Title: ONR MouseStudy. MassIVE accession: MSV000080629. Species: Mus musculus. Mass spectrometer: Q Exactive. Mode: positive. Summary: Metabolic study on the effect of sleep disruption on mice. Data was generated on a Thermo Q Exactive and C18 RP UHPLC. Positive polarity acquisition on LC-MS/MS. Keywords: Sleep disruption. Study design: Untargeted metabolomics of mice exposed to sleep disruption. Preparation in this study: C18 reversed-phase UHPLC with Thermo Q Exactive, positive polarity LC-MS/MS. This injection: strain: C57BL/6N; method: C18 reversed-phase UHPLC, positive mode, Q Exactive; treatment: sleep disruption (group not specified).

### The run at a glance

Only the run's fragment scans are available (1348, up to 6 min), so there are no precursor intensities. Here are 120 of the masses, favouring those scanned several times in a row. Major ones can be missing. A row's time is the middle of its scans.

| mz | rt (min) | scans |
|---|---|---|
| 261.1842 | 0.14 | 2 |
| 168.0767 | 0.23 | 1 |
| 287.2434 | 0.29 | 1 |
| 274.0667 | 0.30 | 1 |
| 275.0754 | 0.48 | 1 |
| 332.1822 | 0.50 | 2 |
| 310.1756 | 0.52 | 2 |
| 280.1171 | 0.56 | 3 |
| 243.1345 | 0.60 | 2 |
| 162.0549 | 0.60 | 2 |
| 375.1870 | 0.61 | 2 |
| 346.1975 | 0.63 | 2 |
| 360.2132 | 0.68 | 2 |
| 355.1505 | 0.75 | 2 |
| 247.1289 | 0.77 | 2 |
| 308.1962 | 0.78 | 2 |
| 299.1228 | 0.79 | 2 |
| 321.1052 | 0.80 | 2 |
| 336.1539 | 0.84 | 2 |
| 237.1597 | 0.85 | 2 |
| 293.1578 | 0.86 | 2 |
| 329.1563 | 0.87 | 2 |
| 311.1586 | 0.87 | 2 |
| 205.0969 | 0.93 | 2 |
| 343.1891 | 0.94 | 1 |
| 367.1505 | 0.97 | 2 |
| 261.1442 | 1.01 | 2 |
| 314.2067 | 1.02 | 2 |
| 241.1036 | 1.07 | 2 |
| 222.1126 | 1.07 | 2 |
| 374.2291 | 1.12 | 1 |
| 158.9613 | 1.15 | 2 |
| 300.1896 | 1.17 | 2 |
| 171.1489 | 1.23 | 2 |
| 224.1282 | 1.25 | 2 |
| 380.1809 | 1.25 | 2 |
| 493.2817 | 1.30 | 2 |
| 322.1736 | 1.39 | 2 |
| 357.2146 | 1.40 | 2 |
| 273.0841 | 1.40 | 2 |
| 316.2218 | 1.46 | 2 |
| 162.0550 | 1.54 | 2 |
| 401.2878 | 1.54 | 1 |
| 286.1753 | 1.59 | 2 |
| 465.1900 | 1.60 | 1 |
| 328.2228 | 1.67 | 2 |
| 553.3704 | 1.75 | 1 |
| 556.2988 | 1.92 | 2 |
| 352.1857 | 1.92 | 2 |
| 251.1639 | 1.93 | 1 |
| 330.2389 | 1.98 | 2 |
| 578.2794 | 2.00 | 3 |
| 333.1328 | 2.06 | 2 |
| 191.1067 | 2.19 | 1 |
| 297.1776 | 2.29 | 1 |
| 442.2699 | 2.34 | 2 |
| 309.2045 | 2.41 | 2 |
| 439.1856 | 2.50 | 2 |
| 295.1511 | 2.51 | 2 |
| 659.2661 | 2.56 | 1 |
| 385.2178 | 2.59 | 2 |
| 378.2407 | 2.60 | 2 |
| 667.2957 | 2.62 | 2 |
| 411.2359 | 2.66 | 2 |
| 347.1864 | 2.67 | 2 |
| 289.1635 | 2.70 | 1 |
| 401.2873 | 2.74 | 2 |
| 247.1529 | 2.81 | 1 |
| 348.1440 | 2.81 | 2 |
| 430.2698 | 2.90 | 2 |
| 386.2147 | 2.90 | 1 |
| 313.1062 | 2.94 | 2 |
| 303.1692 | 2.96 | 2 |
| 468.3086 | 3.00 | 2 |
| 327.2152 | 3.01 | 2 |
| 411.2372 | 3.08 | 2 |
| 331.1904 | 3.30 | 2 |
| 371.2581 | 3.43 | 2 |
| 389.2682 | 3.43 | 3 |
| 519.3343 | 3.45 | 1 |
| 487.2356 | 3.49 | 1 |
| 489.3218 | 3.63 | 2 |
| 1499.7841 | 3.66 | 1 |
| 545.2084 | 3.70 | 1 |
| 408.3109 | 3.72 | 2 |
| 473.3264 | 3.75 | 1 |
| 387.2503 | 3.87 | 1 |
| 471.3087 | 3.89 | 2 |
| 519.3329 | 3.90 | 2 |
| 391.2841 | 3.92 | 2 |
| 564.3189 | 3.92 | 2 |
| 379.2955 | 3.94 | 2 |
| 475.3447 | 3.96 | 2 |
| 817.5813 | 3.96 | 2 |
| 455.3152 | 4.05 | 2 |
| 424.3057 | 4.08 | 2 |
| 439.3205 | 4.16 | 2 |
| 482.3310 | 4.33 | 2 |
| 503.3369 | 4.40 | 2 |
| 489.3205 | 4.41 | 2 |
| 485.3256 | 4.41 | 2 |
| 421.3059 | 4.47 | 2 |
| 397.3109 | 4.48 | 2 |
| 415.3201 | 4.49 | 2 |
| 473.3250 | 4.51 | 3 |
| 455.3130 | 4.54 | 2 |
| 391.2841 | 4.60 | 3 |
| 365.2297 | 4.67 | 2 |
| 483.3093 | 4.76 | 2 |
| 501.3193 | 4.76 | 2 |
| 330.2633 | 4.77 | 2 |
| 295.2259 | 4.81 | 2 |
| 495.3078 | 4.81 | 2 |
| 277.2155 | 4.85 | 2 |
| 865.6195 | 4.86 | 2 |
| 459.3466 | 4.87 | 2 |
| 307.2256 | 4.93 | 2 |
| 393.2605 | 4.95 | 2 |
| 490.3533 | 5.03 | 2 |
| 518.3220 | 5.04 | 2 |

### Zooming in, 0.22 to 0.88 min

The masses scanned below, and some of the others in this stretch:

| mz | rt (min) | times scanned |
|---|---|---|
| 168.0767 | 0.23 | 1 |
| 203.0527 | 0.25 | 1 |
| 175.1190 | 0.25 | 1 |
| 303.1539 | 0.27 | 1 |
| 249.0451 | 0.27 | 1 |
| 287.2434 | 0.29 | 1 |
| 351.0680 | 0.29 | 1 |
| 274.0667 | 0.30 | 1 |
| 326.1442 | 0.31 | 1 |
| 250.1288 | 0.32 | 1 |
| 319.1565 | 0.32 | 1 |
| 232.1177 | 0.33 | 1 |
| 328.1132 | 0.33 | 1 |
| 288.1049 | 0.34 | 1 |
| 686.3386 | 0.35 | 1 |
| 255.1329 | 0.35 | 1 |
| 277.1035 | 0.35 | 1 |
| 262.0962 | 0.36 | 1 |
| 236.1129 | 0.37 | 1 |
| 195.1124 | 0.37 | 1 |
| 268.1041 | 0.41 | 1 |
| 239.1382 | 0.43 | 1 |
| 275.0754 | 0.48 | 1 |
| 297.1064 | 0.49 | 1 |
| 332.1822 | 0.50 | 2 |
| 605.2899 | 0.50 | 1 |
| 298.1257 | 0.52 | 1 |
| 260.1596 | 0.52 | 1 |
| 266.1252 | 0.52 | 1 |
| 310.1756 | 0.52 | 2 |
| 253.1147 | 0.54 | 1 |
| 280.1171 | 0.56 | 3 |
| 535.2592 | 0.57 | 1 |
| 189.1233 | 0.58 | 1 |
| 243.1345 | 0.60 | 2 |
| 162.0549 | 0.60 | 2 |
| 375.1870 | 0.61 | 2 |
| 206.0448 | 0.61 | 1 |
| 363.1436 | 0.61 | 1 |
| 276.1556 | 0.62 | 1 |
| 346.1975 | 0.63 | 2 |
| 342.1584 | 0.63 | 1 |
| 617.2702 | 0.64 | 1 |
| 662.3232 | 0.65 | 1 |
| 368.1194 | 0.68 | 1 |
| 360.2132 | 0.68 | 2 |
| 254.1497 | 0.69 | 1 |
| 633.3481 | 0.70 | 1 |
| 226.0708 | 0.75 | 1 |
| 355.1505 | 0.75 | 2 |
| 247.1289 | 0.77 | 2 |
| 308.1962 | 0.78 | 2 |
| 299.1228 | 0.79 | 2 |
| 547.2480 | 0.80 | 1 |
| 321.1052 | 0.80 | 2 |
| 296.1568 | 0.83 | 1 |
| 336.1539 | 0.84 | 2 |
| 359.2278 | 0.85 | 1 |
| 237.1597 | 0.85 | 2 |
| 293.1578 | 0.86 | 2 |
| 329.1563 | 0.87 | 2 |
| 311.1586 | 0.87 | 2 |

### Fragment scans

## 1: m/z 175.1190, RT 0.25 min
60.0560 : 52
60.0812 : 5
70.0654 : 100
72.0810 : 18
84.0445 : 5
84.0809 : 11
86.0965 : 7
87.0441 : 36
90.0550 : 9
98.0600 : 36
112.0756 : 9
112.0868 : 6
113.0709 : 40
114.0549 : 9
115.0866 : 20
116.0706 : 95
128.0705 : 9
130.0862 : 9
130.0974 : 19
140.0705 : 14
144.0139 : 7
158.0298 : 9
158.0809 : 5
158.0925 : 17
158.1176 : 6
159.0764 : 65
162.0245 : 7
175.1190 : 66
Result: Ion formula C6H15N4O2+; adduct and structure open. Class: Carboxylic acids and derivatives. Possibly formed in the source.
Fragment ions: m/z 175.1190 C6H15N4O2+ (precursor) | m/z 158.0925 C6H12N3O2+ loss of NH3 | m/z 130.0974 C5H12N3O+ loss of CH3NO | m/z 116.0706 C5H10NO2+ loss of CH5N3 | m/z 115.0866 C5H11N2O+ loss of CH4N2O | m/z 114.0549 C5H8NO2+ loss of CH7N3 | m/z 113.0709 C5H9N2O+ loss of CH6N2O | m/z 112.0868 C5H10N3+ loss of CH5NO2 | m/z 98.0600 C5H8NO+ loss of CH7N3O | m/z 90.0550 C3H8NO2+ loss of C3H7N3 | m/z 87.0441 C4H7O2+ loss of C2H8N4 | m/z 86.0965 C5H12N+ loss of CH3N3O2 | m/z 84.0809 C5H10N+ loss of CH5N3O2 | m/z 84.0445 C4H6NO+ loss of C2H9N3O | m/z 72.0810 C4H10N+ | m/z 70.0654 C4H8N+ | m/z 60.0812 C3H10N+

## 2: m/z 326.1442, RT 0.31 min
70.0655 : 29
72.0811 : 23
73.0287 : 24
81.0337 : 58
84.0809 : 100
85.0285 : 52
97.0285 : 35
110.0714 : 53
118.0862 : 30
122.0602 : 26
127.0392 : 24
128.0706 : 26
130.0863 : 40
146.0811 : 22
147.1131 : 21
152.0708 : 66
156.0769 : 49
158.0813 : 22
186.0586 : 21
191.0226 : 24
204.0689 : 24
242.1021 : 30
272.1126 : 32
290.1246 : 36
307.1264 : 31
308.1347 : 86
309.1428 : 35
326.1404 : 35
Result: C12H24NO9+; most likely C12H23NO9 as [M+H]+. No structure assigned.
Fragment ions: m/z 308.1347 C12H22NO8+ loss of H2O | m/z 290.1246 C12H20NO7+ loss of 2 H2O | m/z 272.1126 C12H18NO6+ loss of 3 H2O | m/z 242.1021 C11H16NO5+ | m/z 158.0813 C7H12NO3+ | m/z 152.0708 C8H10NO2+ | m/z 146.0811 C6H12NO3+ | m/z 130.0863 C6H12NO2+ | m/z 128.0706 C6H10NO2+ | m/z 127.0392 C6H7O3+ | m/z 122.0602 C7H8NO+ | m/z 118.0862 C5H12NO2+ | m/z 97.0285 C5H5O2+ | m/z 85.0285 C4H5O2+ | m/z 84.0809 C5H10N+ | m/z 81.0337 C5H5O+ | m/z 73.0287 C3H5O2+ | m/z 72.0811 C4H10N+ | m/z 70.0655 C4H8N+

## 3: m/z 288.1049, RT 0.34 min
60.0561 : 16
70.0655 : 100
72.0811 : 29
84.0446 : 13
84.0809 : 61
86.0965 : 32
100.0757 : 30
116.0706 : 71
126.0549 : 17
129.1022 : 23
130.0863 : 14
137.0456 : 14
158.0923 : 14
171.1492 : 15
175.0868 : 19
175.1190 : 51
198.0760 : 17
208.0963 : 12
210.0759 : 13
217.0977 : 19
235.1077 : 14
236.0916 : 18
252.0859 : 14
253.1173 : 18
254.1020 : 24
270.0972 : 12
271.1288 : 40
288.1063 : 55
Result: C10H19NNaO7+; most likely C10H19NO7 as [M+Na]+. No structure assigned. Class: Carboxylic acids and derivatives. Another ion of the same compound would help confirm this.
Fragment ions: m/z 288.1063 C10H19NNaO7+ (precursor) | m/z 210.0759 C10H12NO4+ | m/z 198.0760 C9H12NO4+ | m/z 130.0863 C6H12NO2+ | m/z 126.0549 C6H8NO2+ | m/z 116.0706 C5H10NO2+ | m/z 100.0757 C5H10NO+ | m/z 86.0965 C5H12N+ | m/z 84.0809 C5H10N+ | m/z 84.0446 C4H6NO+ | m/z 72.0811 C4H10N+ | m/z 70.0655 C4H8N+

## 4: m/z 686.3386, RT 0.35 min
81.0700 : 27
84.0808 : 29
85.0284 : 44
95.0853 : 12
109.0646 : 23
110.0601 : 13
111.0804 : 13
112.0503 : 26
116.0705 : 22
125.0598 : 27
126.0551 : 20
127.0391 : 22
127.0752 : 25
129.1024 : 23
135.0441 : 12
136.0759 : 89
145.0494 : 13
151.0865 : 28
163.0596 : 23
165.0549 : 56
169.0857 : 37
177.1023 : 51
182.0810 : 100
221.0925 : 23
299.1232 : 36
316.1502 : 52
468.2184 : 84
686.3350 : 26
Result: Fragments with one fitting formula: 136.0759 C8H10NO+, 129.1024 C6H13N2O+, 127.0391 C6H7O3+, 126.0551 C6H8NO2+, 125.0598 C7H9O2+, 116.0705 C5H10NO2+, 95.0853 C7H11+, 85.0284 C4H5O2+, 84.0808 C5H10N+, 81.0700 C6H9+. No confident formula. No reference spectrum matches.

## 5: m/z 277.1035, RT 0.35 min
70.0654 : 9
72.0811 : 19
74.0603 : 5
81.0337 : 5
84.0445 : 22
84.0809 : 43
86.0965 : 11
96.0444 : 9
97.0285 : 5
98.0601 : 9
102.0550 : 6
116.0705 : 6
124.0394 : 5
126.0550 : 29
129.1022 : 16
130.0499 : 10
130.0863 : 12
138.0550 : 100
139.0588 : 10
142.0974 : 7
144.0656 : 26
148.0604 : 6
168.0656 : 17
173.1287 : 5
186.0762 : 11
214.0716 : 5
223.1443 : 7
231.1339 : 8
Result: C10H17N2O7+; most likely C10H16N2O7 as [M+H]+. No structure assigned.
Fragment ions: m/z 214.0716 C9H12NO5+ loss of CH5NO2 | m/z 186.0762 C8H12NO4+ loss of C2H5NO3 | m/z 168.0656 C8H10NO3+ | m/z 148.0604 C5H10NO4+ | m/z 144.0656 C6H10NO3+ | m/z 138.0550 C7H8NO2+ | m/z 130.0863 C6H12NO2+ | m/z 130.0499 C5H8NO3+ | m/z 129.1022 C6H13N2O+ | m/z 126.0550 C6H8NO2+ | m/z 124.0394 C6H6NO2+ | m/z 116.0705 C5H10NO2+ | m/z 102.0550 C4H8NO2+ | m/z 98.0601 C5H8NO+ | m/z 97.0285 C5H5O2+ | m/z 96.0444 C5H6NO+ | m/z 86.0965 C5H12N+ | m/z 84.0809 C5H10N+ | m/z 84.0445 C4H6NO+ | m/z 81.0337 C5H5O+ | m/z 74.0603 C3H8NO+ | m/z 72.0811 C4H10N+ | m/z 70.0654 C4H8N+
Possible structures for C10H16N2O7 [M+H]+ (probability): .gamma.-Glutamyl-L-glutamic Acid, NC(CCC(=O)NC(CCC(=O)O)C(=O)O)C(=O)O: 0.10 | Glu-glu, NC(CCC(=O)O)C(=O)NC(CCC(=O)O)C(=O)O: 0.03 | none of these: 0.87

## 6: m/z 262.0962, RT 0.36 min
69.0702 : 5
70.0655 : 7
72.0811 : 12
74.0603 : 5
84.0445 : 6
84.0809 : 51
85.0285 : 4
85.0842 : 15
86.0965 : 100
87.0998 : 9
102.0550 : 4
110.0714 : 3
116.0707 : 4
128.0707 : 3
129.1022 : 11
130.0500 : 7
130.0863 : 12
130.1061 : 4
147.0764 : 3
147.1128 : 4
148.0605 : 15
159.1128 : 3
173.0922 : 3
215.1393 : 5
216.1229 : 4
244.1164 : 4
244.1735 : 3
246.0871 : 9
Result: Fragments with one fitting formula: 130.0500 C5H8NO3+, 86.0965 C5H12N+, 84.0809 C5H10N+, 84.0445 C4H6NO+, 74.0603 C3H8NO+, 72.0811 C4H10N+, 70.0655 C4H8N+. No confident formula. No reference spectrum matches.

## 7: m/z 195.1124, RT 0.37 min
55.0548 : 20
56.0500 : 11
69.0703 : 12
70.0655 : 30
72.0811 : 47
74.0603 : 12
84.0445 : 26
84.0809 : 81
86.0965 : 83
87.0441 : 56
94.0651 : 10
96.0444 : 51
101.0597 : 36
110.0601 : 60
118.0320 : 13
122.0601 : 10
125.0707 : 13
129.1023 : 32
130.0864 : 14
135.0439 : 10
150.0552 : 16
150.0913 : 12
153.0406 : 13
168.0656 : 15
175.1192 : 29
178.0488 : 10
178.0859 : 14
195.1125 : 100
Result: C10H15N2O2+; most likely C10H14N2O2 as [M+H]+. No structure assigned.
Fragment ions: m/z 195.1125 C10H15N2O2+ (precursor) | m/z 178.0859 C10H12NO2+ loss of NH3 | m/z 150.0913 C9H12NO+ loss of CH3NO | m/z 150.0552 C8H8NO2+ loss of C2H7N | m/z 135.0439 C8H7O2+ loss of C2H8N2 | m/z 130.0864 C6H12NO2+ loss of C4H3N | m/z 129.1023 C6H13N2O+ loss of C4H2O | m/z 125.0707 C6H9N2O+ loss of C4H6O | m/z 122.0601 C7H8NO+ loss of C3H7NO | m/z 110.0601 C6H8NO+ loss of C4H7NO | m/z 101.0597 C5H9O2+ loss of C5H6N2 | m/z 96.0444 C5H6NO+ loss of C5H9NO | m/z 94.0651 C6H8N+ | m/z 87.0441 C4H7O2+ | m/z 86.0965 C5H12N+ | m/z 84.0809 C5H10N+ | m/z 84.0445 C4H6NO+ | m/z 74.0603 C3H8NO+ | m/z 72.0811 C4H10N+ | m/z 70.0655 C4H8N+ | m/z 69.0703 C5H9+ | m/z 56.0500 C3H6N+ | m/z 55.0548 C4H7+

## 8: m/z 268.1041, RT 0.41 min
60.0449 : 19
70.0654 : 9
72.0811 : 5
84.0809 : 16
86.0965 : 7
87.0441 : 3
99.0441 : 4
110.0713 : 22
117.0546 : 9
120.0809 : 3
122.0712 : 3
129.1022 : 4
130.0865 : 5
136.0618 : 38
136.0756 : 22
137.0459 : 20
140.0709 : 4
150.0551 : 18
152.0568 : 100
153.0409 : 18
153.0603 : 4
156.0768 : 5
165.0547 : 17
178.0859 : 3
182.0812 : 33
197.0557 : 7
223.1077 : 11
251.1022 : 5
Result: C10H14N5O4+; most likely C10H13N5O4 as [M+H]+. No structure assigned.
Fragment ions: m/z 223.1077 C9H13N5O2+• | m/z 197.0557 C8H9N2O4+ loss of C2H5N3 | m/z 156.0768 C6H10N3O2+ | m/z 153.0409 C5H5N4O2+ | m/z 152.0568 C5H6N5O+ | m/z 150.0551 C8H8NO2+ | m/z 137.0459 C5H5N4O+ | m/z 136.0756 C8H10NO+ | m/z 136.0618 C5H6N5+ | m/z 130.0865 C6H12NO2+ | m/z 117.0546 C5H9O3+ | m/z 110.0713 C5H8N3+ | m/z 99.0441 C5H7O2+ | m/z 84.0809 C5H10N+ | m/z 72.0811 C4H10N+ | m/z 70.0654 C4H8N+ | m/z 60.0449 C2H6NO+
Possible structures for C10H13N5O4 [M+H]+ (probability): 2'-Deoxyguanosine, N=c1nc(O)c2ncn(C3CC(O)C(CO)O3)c2[nH]1: 0.20 | Nc1nc(=O)c2ncn(C3OC(CO)CC3O)c2[nH]1: 0.08 | O=c1[nH]c(NC2CC(O)C(CO)O2)nc2nc[nH]c12: 0.06 | Oxetanocin G, N=c1nc(O)c2ncn(C3OC(CO)C3CO)c2[nH]1: 0.04 | none of these: 0.62

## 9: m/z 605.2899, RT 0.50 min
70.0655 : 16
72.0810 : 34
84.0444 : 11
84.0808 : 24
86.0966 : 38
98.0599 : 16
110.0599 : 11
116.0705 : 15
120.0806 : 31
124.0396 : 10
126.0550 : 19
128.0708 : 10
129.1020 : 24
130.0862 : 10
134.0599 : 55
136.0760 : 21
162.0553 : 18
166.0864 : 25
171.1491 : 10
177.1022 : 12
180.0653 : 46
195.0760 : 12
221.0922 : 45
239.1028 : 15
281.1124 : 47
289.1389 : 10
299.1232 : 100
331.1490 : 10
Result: Fragments with one fitting formula: 136.0760 C8H10NO+, 128.0708 C6H10NO2+, 124.0396 C6H6NO2+, 120.0806 C8H10N+, 116.0705 C5H10NO2+, 86.0966 C5H12N+, 84.0808 C5H10N+, 84.0444 C4H6NO+, 72.0810 C4H10N+, 70.0655 C4H8N+. No confident formula. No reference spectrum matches.

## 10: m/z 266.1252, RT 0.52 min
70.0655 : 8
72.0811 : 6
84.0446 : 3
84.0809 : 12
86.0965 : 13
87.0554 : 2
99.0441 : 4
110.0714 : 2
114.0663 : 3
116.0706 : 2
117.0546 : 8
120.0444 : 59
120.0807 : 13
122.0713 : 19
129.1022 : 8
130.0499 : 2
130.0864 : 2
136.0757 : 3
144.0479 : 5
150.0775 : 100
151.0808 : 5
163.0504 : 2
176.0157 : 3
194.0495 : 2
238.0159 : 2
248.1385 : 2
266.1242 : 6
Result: C11H16N5O3+; most likely C11H15N5O3 as [M+H]+. No structure assigned. Class: Purine nucleosides.
Fragment ions: m/z 266.1242 C11H16N5O3+ (precursor) | m/z 150.0775 C6H8N5+ | m/z 129.1022 C6H13N2O+ | m/z 122.0713 C6H8N3+ | m/z 120.0807 C8H10N+ | m/z 120.0444 C7H6NO+ | m/z 117.0546 C5H9O3+ | m/z 86.0965 C5H12N+ | m/z 84.0809 C5H10N+ | m/z 72.0811 C4H10N+ | m/z 70.0655 C4H8N+

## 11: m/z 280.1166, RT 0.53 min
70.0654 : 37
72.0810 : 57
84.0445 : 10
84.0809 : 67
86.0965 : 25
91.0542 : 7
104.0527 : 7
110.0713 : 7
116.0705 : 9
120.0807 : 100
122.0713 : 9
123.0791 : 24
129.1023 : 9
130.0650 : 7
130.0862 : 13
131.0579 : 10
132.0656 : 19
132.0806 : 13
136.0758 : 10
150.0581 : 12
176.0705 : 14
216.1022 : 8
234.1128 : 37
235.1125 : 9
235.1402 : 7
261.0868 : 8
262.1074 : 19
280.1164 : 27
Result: Ion formula C14H18NO5+; adduct and structure open. Class: Carboxylic acids and derivatives.
Fragment ions: m/z 280.1164 C14H18NO5+ (precursor) | m/z 262.1074 C14H16NO4+ loss of H2O | m/z 234.1128 C13H16NO3+ loss of CH2O2 | m/z 216.1022 C13H14NO2+ loss of CH2O2 + H2O | m/z 176.0705 C10H10NO2+ | m/z 136.0758 C8H10NO+ | m/z 132.0806 C9H10N+ | m/z 132.0656 C5H10NO3+ | m/z 130.0862 C6H12NO2+ | m/z 130.0650 C9H8N+ | m/z 120.0807 C8H10N+ | m/z 116.0705 C5H10NO2+ | m/z 91.0542 C7H7+ | m/z 86.0965 C5H12N+ | m/z 84.0809 C5H10N+ | m/z 84.0445 C4H6NO+ | m/z 72.0810 C4H10N+ | m/z 70.0654 C4H8N+

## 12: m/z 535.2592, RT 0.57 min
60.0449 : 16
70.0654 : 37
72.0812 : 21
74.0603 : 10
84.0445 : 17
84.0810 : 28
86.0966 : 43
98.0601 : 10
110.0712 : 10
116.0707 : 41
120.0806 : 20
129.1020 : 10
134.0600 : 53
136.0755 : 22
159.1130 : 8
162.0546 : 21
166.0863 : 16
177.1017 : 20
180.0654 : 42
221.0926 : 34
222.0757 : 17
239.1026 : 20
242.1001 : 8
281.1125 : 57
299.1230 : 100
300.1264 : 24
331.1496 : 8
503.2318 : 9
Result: Fragments with one fitting formula: 120.0806 C8H10N+, 116.0707 C5H10NO2+, 86.0966 C5H12N+, 84.0810 C5H10N+, 84.0445 C4H6NO+, 74.0603 C3H8NO+, 72.0812 C4H10N+, 70.0654 C4H8N+, 60.0449 C2H6NO+. No confident formula. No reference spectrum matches.

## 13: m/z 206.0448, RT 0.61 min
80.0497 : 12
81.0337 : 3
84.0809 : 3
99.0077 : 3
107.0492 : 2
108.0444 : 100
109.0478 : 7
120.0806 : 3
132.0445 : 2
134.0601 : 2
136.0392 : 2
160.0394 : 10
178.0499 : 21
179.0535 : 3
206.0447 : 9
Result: Ion formula C10H8NO4+; adduct and structure open.
Fragment ions: m/z 206.0447 C10H8NO4+ (precursor) | m/z 178.0499 C9H8NO3+ loss of CO | m/z 160.0394 C9H6NO2+ loss of CH2O2 | m/z 108.0444 C6H6NO+ loss of C4H2O3

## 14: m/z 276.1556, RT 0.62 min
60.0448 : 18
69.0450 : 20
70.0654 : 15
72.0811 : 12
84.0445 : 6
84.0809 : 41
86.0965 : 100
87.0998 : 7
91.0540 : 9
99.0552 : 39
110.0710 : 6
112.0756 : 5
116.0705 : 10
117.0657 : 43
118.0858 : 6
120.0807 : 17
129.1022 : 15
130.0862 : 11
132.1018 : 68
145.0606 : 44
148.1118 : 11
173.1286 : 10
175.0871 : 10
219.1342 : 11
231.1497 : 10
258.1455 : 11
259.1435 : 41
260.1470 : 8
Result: C11H22N3O5+; most likely C11H21N3O5 as [M+H]+. No structure assigned. Class: Carboxylic acids and derivatives.
Fragment ions: m/z 258.1455 C11H20N3O4+ loss of H2O | m/z 219.1342 C9H19N2O4+ loss of C2H3NO | m/z 175.0871 C10H11N2O+ | m/z 173.1286 C8H17N2O2+ | m/z 148.1118 C10H14N+ | m/z 145.0606 C5H9N2O3+ | m/z 132.1018 C6H14NO2+ | m/z 130.0862 C6H12NO2+ | m/z 129.1022 C6H13N2O+ | m/z 120.0807 C8H10N+ | m/z 118.0858 C5H12NO2+ | m/z 117.0657 C4H9N2O2+ | m/z 116.0705 C5H10NO2+ | m/z 112.0756 C6H10NO+ | m/z 110.0710 C5H8N3+ | m/z 99.0552 C4H7N2O+ | m/z 91.0540 C7H7+ | m/z 86.0965 C5H12N+ | m/z 84.0809 C5H10N+ | m/z 84.0445 C4H6NO+ | m/z 72.0811 C4H10N+ | m/z 70.0654 C4H8N+ | m/z 69.0450 C3H5N2+ | m/z 60.0448 C2H6NO+
Possible structures for C11H21N3O5 [M+H]+ (probability): Gly-Ser-Leu, CC(C)CC(NC(=O)C(CO)NC(=O)CN)C(=O)O: 0.41 | Gly-Ser-Ile, CCC(C)C(NC(=O)C(CO)NC(=O)CN)C(=O)O: 0.06 | none of these: 0.53

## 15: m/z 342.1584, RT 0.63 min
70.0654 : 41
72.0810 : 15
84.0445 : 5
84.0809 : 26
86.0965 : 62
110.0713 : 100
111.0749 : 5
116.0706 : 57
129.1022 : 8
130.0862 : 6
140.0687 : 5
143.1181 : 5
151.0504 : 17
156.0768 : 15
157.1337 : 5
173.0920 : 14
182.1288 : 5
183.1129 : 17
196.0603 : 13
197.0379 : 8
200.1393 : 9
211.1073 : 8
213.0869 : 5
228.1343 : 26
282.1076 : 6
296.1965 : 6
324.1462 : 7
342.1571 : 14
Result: Ion formula C17H20N5O3+; adduct and structure open. Class: Carboxylic acids and derivatives.
Fragment ions: m/z 342.1571 C17H20N5O3+ (precursor) | m/z 324.1462 C17H18N5O2+ loss of H2O | m/z 211.1073 C10H15N2O3+ | m/z 183.1129 C9H15N2O2+ | m/z 182.1288 C9H16N3O+ | m/z 173.0920 C7H13N2O3+ | m/z 156.0768 C6H10N3O2+ | m/z 151.0504 C7H7N2O2+ | m/z 143.1181 C7H15N2O+ | m/z 130.0862 C6H12NO2+ | m/z 129.1022 C6H13N2O+ | m/z 116.0706 C5H10NO2+ | m/z 110.0713 C5H8N3+ | m/z 86.0965 C5H12N+ | m/z 84.0809 C5H10N+ | m/z 84.0445 C4H6NO+ | m/z 72.0810 C4H10N+ | m/z 70.0654 C4H8N+

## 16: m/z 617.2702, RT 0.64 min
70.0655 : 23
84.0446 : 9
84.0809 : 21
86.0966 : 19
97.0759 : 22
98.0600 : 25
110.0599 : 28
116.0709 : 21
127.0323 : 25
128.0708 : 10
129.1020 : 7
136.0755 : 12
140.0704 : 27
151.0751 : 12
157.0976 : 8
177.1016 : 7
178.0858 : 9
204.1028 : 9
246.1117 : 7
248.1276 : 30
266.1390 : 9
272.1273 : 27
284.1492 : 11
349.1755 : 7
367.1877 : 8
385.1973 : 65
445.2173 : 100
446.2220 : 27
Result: Fragments with one fitting formula: 128.0708 C6H10NO2+, 116.0709 C5H10NO2+, 97.0759 C5H9N2+, 86.0966 C5H12N+, 84.0809 C5H10N+, 84.0446 C4H6NO+, 70.0655 C4H8N+. No confident formula. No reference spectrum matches.

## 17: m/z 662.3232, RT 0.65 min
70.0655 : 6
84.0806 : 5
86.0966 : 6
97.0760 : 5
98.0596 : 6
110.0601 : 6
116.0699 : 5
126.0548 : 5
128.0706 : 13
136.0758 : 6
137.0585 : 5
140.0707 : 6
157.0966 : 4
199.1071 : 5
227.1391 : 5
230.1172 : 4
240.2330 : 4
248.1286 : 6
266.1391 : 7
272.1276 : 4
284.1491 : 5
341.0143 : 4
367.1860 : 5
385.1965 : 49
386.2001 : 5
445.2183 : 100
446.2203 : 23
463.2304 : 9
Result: Fragments with one fitting formula: 97.0760 C5H9N2+, 86.0966 C5H12N+, 70.0655 C4H8N+. No confident formula. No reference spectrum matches.

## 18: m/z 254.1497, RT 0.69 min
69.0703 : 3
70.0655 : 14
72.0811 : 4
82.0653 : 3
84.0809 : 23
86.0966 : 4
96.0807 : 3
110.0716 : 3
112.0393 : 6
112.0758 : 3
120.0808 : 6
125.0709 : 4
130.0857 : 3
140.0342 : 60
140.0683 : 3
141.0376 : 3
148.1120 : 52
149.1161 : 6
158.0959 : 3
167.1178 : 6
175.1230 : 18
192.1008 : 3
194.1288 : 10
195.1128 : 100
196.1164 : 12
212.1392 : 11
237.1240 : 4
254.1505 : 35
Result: Ion formula probably C12H20N3O3+.
Fragment ions: m/z 254.1505 C12H20N3O3+ (precursor) | m/z 212.1392 C10H18N3O2+ loss of C2H2O | m/z 195.1128 C10H15N2O2+ loss of C2H5NO | m/z 194.1288 C10H16N3O+ loss of C2H4O2 | m/z 175.1230 C11H15N2+ loss of CH5NO3 | m/z 167.1178 C9H15N2O+ loss of C3H5NO2 | m/z 148.1120 C10H14N+ | m/z 140.0342 C6H6NO3+ | m/z 120.0808 C8H10N+ | m/z 112.0393 C5H6NO2+ | m/z 86.0966 C5H12N+ | m/z 84.0809 C5H10N+ | m/z 72.0811 C4H10N+ | m/z 70.0655 C4H8N+

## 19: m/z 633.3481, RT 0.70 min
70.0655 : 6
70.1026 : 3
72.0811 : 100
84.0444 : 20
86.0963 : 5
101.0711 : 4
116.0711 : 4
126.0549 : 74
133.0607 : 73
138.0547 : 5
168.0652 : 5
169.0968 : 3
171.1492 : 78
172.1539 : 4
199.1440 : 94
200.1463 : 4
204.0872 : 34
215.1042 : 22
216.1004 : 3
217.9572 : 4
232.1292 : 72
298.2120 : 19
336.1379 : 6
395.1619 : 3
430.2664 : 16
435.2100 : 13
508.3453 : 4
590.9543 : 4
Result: C27H49N6O11+; most likely C27H48N6O11 as [M+H]+. No structure assigned. Class: Saccharolipids.
Fragment ions: m/z 435.2100 C17H31N4O9+ | m/z 430.2664 C19H36N5O6+ | m/z 298.2120 C15H28N3O3+ | m/z 232.1292 C9H18N3O4+ | m/z 215.1042 C10H11N6+ | m/z 199.1440 C10H19N2O2+ | m/z 171.1492 C9H19N2O+ | m/z 168.0652 C8H10NO3+ | m/z 138.0547 C7H8NO2+ | m/z 133.0607 C4H9N2O3+ | m/z 126.0549 C6H8NO2+ | m/z 86.0963 C5H12N+ | m/z 84.0444 C4H6NO+ | m/z 72.0811 C4H10N+ | m/z 70.0655 C4H8N+
Possible structures for C27H48N6O11 [M+H]+ (probability): CC(=O)NC1C(NC(=O)CC(NC(=O)C(NC(=O)C(NC(=O)C(N)C(C)C)C(C)C)C(C)C)C(=O)O)OC(CO)C(O)C1O (in silico): 0.19 | none of these: 0.81

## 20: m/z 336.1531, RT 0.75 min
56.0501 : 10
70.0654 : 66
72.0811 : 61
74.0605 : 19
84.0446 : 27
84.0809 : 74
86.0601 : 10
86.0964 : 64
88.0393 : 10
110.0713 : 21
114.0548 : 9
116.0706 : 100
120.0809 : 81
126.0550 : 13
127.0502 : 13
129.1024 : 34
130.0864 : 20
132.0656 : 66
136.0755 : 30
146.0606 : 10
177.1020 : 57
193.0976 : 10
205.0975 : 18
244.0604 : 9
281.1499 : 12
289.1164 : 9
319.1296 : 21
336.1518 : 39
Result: C16H22N3O5+; most likely C16H21N3O5 as [M+H]+. No structure assigned. Class: Carboxylic acids and derivatives.
Fragment ions: m/z 336.1518 C16H22N3O5+ (precursor) | m/z 319.1296 C16H19N2O5+ loss of NH3 | m/z 289.1164 C15H17N2O4+ loss of CH5NO | m/z 281.1499 C14H21N2O4+ loss of C2HNO | m/z 244.0604 C13H10NO4+ | m/z 205.0975 C11H13N2O2+ | m/z 193.0976 C10H13N2O2+ | m/z 177.1020 C10H13N2O+ | m/z 146.0606 C9H8NO+ | m/z 136.0755 C8H10NO+ | m/z 132.0656 C5H10NO3+ | m/z 130.0864 C6H12NO2+ | m/z 129.1024 C6H13N2O+ | m/z 127.0502 C5H7N2O2+ | m/z 126.0550 C6H8NO2+ | m/z 120.0809 C8H10N+ | m/z 116.0706 C5H10NO2+ | m/z 114.0548 C5H8NO2+ | m/z 110.0713 C5H8N3+ | m/z 88.0393 C3H6NO2+ | m/z 86.0964 C5H12N+ | m/z 86.0601 C4H8NO+ | m/z 84.0809 C5H10N+ | m/z 84.0446 C4H6NO+ | m/z 74.0605 C3H8NO+ | m/z 72.0811 C4H10N+ | m/z 70.0654 C4H8N+ | m/z 56.0501 C3H6N+
Possible structures for C16H21N3O5 [M+H]+ (probability): Gly-Tyr-Pro, NCC(=O)NC(Cc1ccc(O)cc1)C(=O)N1CCCC1C(=O)O: 0.14 | none of these: 0.86

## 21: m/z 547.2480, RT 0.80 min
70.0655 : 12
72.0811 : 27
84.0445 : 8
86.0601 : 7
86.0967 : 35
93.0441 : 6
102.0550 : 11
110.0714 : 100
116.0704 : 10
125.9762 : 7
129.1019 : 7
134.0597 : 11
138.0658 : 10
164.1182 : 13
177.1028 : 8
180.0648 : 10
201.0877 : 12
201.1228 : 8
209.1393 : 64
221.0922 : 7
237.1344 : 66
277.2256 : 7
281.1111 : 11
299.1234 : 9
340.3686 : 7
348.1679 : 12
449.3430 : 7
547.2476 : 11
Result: C25H35N6O8+; most likely C25H34N6O8 as [M+H]+. No structure assigned. Class: Polypeptides.
Fragment ions: m/z 547.2476 C25H35N6O8+ (precursor) | m/z 221.0922 C11H13N2O3+ | m/z 201.1228 C9H17N2O3+ | m/z 180.0648 C9H10NO3+ | m/z 177.1028 C10H13N2O+ | m/z 164.1182 C9H14N3+ | m/z 138.0658 C6H8N3O+ | m/z 134.0597 C8H8NO+ | m/z 129.1019 C6H13N2O+ | m/z 116.0704 C5H10NO2+ | m/z 110.0714 C5H8N3+ | m/z 102.0550 C4H8NO2+ | m/z 93.0441 C5H5N2+ | m/z 86.0967 C5H12N+ | m/z 86.0601 C4H8NO+ | m/z 84.0445 C4H6NO+ | m/z 72.0811 C4H10N+ | m/z 70.0655 C4H8N+
Possible structures for C25H34N6O8 [M+H]+ (probability): CC(C)C(NC(=O)C(N)Cc1cnc[nH]1)C(=O)NC(CCC(=O)O)C(=O)NC(Cc1ccc(O)cc1)C(=O)O (in silico): 0.22 | none of these: 0.78

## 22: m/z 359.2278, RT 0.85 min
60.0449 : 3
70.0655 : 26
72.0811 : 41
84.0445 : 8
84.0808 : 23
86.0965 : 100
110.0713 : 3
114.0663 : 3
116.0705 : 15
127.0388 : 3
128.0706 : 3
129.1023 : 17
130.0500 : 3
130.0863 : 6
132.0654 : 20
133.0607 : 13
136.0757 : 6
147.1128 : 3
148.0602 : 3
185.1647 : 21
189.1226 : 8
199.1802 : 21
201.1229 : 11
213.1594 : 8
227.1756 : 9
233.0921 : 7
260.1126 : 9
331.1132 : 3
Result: C16H31N4O5+; most likely C16H30N4O5 as [M+H]+. No structure assigned. Class: Polypeptides.
Fragment ions: m/z 227.1756 C12H23N2O2+ | m/z 213.1594 C11H21N2O2+ | m/z 201.1229 C9H17N2O3+ | m/z 199.1802 C11H23N2O+ | m/z 189.1226 C8H17N2O3+ | m/z 185.1647 C10H21N2O+ | m/z 136.0757 C8H10NO+ | m/z 133.0607 C4H9N2O3+ | m/z 132.0654 C5H10NO3+ | m/z 130.0863 C6H12NO2+ | m/z 129.1023 C6H13N2O+ | m/z 116.0705 C5H10NO2+ | m/z 86.0965 C5H12N+ | m/z 84.0808 C5H10N+ | m/z 84.0445 C4H6NO+ | m/z 72.0811 C4H10N+ | m/z 70.0655 C4H8N+

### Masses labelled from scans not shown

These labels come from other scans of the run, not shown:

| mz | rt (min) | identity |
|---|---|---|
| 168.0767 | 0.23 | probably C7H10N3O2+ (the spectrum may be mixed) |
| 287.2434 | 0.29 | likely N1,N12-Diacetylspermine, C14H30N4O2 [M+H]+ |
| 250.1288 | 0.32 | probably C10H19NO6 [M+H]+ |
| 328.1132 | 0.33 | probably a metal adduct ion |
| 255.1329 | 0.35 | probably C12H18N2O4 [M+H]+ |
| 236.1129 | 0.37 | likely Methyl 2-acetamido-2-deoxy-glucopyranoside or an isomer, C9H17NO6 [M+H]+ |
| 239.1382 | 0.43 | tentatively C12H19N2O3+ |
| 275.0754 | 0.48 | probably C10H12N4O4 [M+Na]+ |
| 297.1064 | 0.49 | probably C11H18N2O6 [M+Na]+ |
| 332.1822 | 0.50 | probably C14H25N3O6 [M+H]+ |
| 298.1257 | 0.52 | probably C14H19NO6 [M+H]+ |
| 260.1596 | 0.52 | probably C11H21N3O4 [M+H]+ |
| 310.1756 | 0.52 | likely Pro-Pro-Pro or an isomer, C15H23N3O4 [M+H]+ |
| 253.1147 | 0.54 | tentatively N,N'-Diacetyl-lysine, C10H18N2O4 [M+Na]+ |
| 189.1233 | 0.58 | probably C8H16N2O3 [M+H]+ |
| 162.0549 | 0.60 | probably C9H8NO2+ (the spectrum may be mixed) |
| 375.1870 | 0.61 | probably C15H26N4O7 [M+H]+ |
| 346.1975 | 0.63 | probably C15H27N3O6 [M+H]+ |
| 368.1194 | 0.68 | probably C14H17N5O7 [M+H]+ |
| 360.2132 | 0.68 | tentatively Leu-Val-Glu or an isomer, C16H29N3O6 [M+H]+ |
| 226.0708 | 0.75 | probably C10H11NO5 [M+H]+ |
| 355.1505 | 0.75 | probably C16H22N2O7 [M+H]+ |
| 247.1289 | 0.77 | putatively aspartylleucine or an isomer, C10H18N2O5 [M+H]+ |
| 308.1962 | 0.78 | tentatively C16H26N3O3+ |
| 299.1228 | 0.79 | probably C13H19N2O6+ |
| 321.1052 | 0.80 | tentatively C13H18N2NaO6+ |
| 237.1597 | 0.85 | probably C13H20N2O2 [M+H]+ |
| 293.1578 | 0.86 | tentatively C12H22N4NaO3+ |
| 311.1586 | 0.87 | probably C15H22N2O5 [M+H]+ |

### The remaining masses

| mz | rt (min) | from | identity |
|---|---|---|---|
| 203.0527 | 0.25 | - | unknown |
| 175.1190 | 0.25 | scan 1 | C6H15N4O2+ |
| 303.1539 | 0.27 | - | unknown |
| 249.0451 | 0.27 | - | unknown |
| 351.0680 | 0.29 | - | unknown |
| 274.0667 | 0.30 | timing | probably [M+K]+ of the molecule that gives 236.1129 (likely Methyl 2-acetamido-2-deoxy-glucopyranoside or an isomer) |
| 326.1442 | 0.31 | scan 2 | probably C12H23NO9 [M+H]+ |
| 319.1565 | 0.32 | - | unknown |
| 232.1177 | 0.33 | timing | probably [M+H-H2O]+ of the molecule that gives 250.1288 (C10H19NO6) |
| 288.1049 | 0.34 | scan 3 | probably C10H19NO7 [M+Na]+ |
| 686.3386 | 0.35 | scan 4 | unknown |
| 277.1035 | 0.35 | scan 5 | probably C10H16N2O7 [M+H]+ |
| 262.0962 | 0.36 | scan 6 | unknown |
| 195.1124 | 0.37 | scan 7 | probably C10H14N2O2 [M+H]+ |
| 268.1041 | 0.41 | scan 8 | probably C10H13N5O4 [M+H]+ |
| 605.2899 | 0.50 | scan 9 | unknown |
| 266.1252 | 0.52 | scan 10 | probably C11H15N5O3 [M+H]+ |
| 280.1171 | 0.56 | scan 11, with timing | probably [M+H-H2O]+ of the molecule that gives 298.1257 (C14H19NO6) |
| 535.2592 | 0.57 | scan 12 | unknown |
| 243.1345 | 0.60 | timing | probably [M+H-NH3]+ of the molecule that gives 260.1596 (C11H21N3O4) |
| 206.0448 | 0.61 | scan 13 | C10H8NO4+ |
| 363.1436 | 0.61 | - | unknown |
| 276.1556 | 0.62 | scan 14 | probably C11H21N3O5 [M+H]+ |
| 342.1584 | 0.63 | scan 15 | C17H20N5O3+ |
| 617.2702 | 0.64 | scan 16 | unknown |
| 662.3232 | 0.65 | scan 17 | unknown |
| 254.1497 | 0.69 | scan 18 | tentatively C12H20N3O3+ |
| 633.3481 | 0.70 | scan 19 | probably C27H48N6O11 [M+H]+ |
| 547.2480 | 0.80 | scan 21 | probably C25H34N6O8 [M+H]+ |
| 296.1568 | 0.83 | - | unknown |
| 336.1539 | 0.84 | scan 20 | probably C16H21N3O5 [M+H]+ |
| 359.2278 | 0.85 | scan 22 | probably C16H30N4O5 [M+H]+ |
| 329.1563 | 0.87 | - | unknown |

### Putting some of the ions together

- At 0.32 min, 2 masses probably come from one molecule, C10H19NO6: 250.1288 [M+H]+ and 232.1177 [M+H-H2O]+.
- At 0.37 min, 2 masses probably come from one molecule, likely Methyl 2-acetamido-2-deoxy-glucopyranoside or an isomer (C9H17NO6): 236.1129 [M+H]+ and 274.0667 [M+K]+.
- At 0.52 min, 2 masses probably come from one molecule, C14H19NO6: 298.1257 [M+H]+ and 280.1171 [M+H-H2O]+.
- At 0.52 min, 2 masses probably come from one molecule, C11H21N3O4: 260.1596 [M+H]+ and 243.1345 [M+H-NH3]+.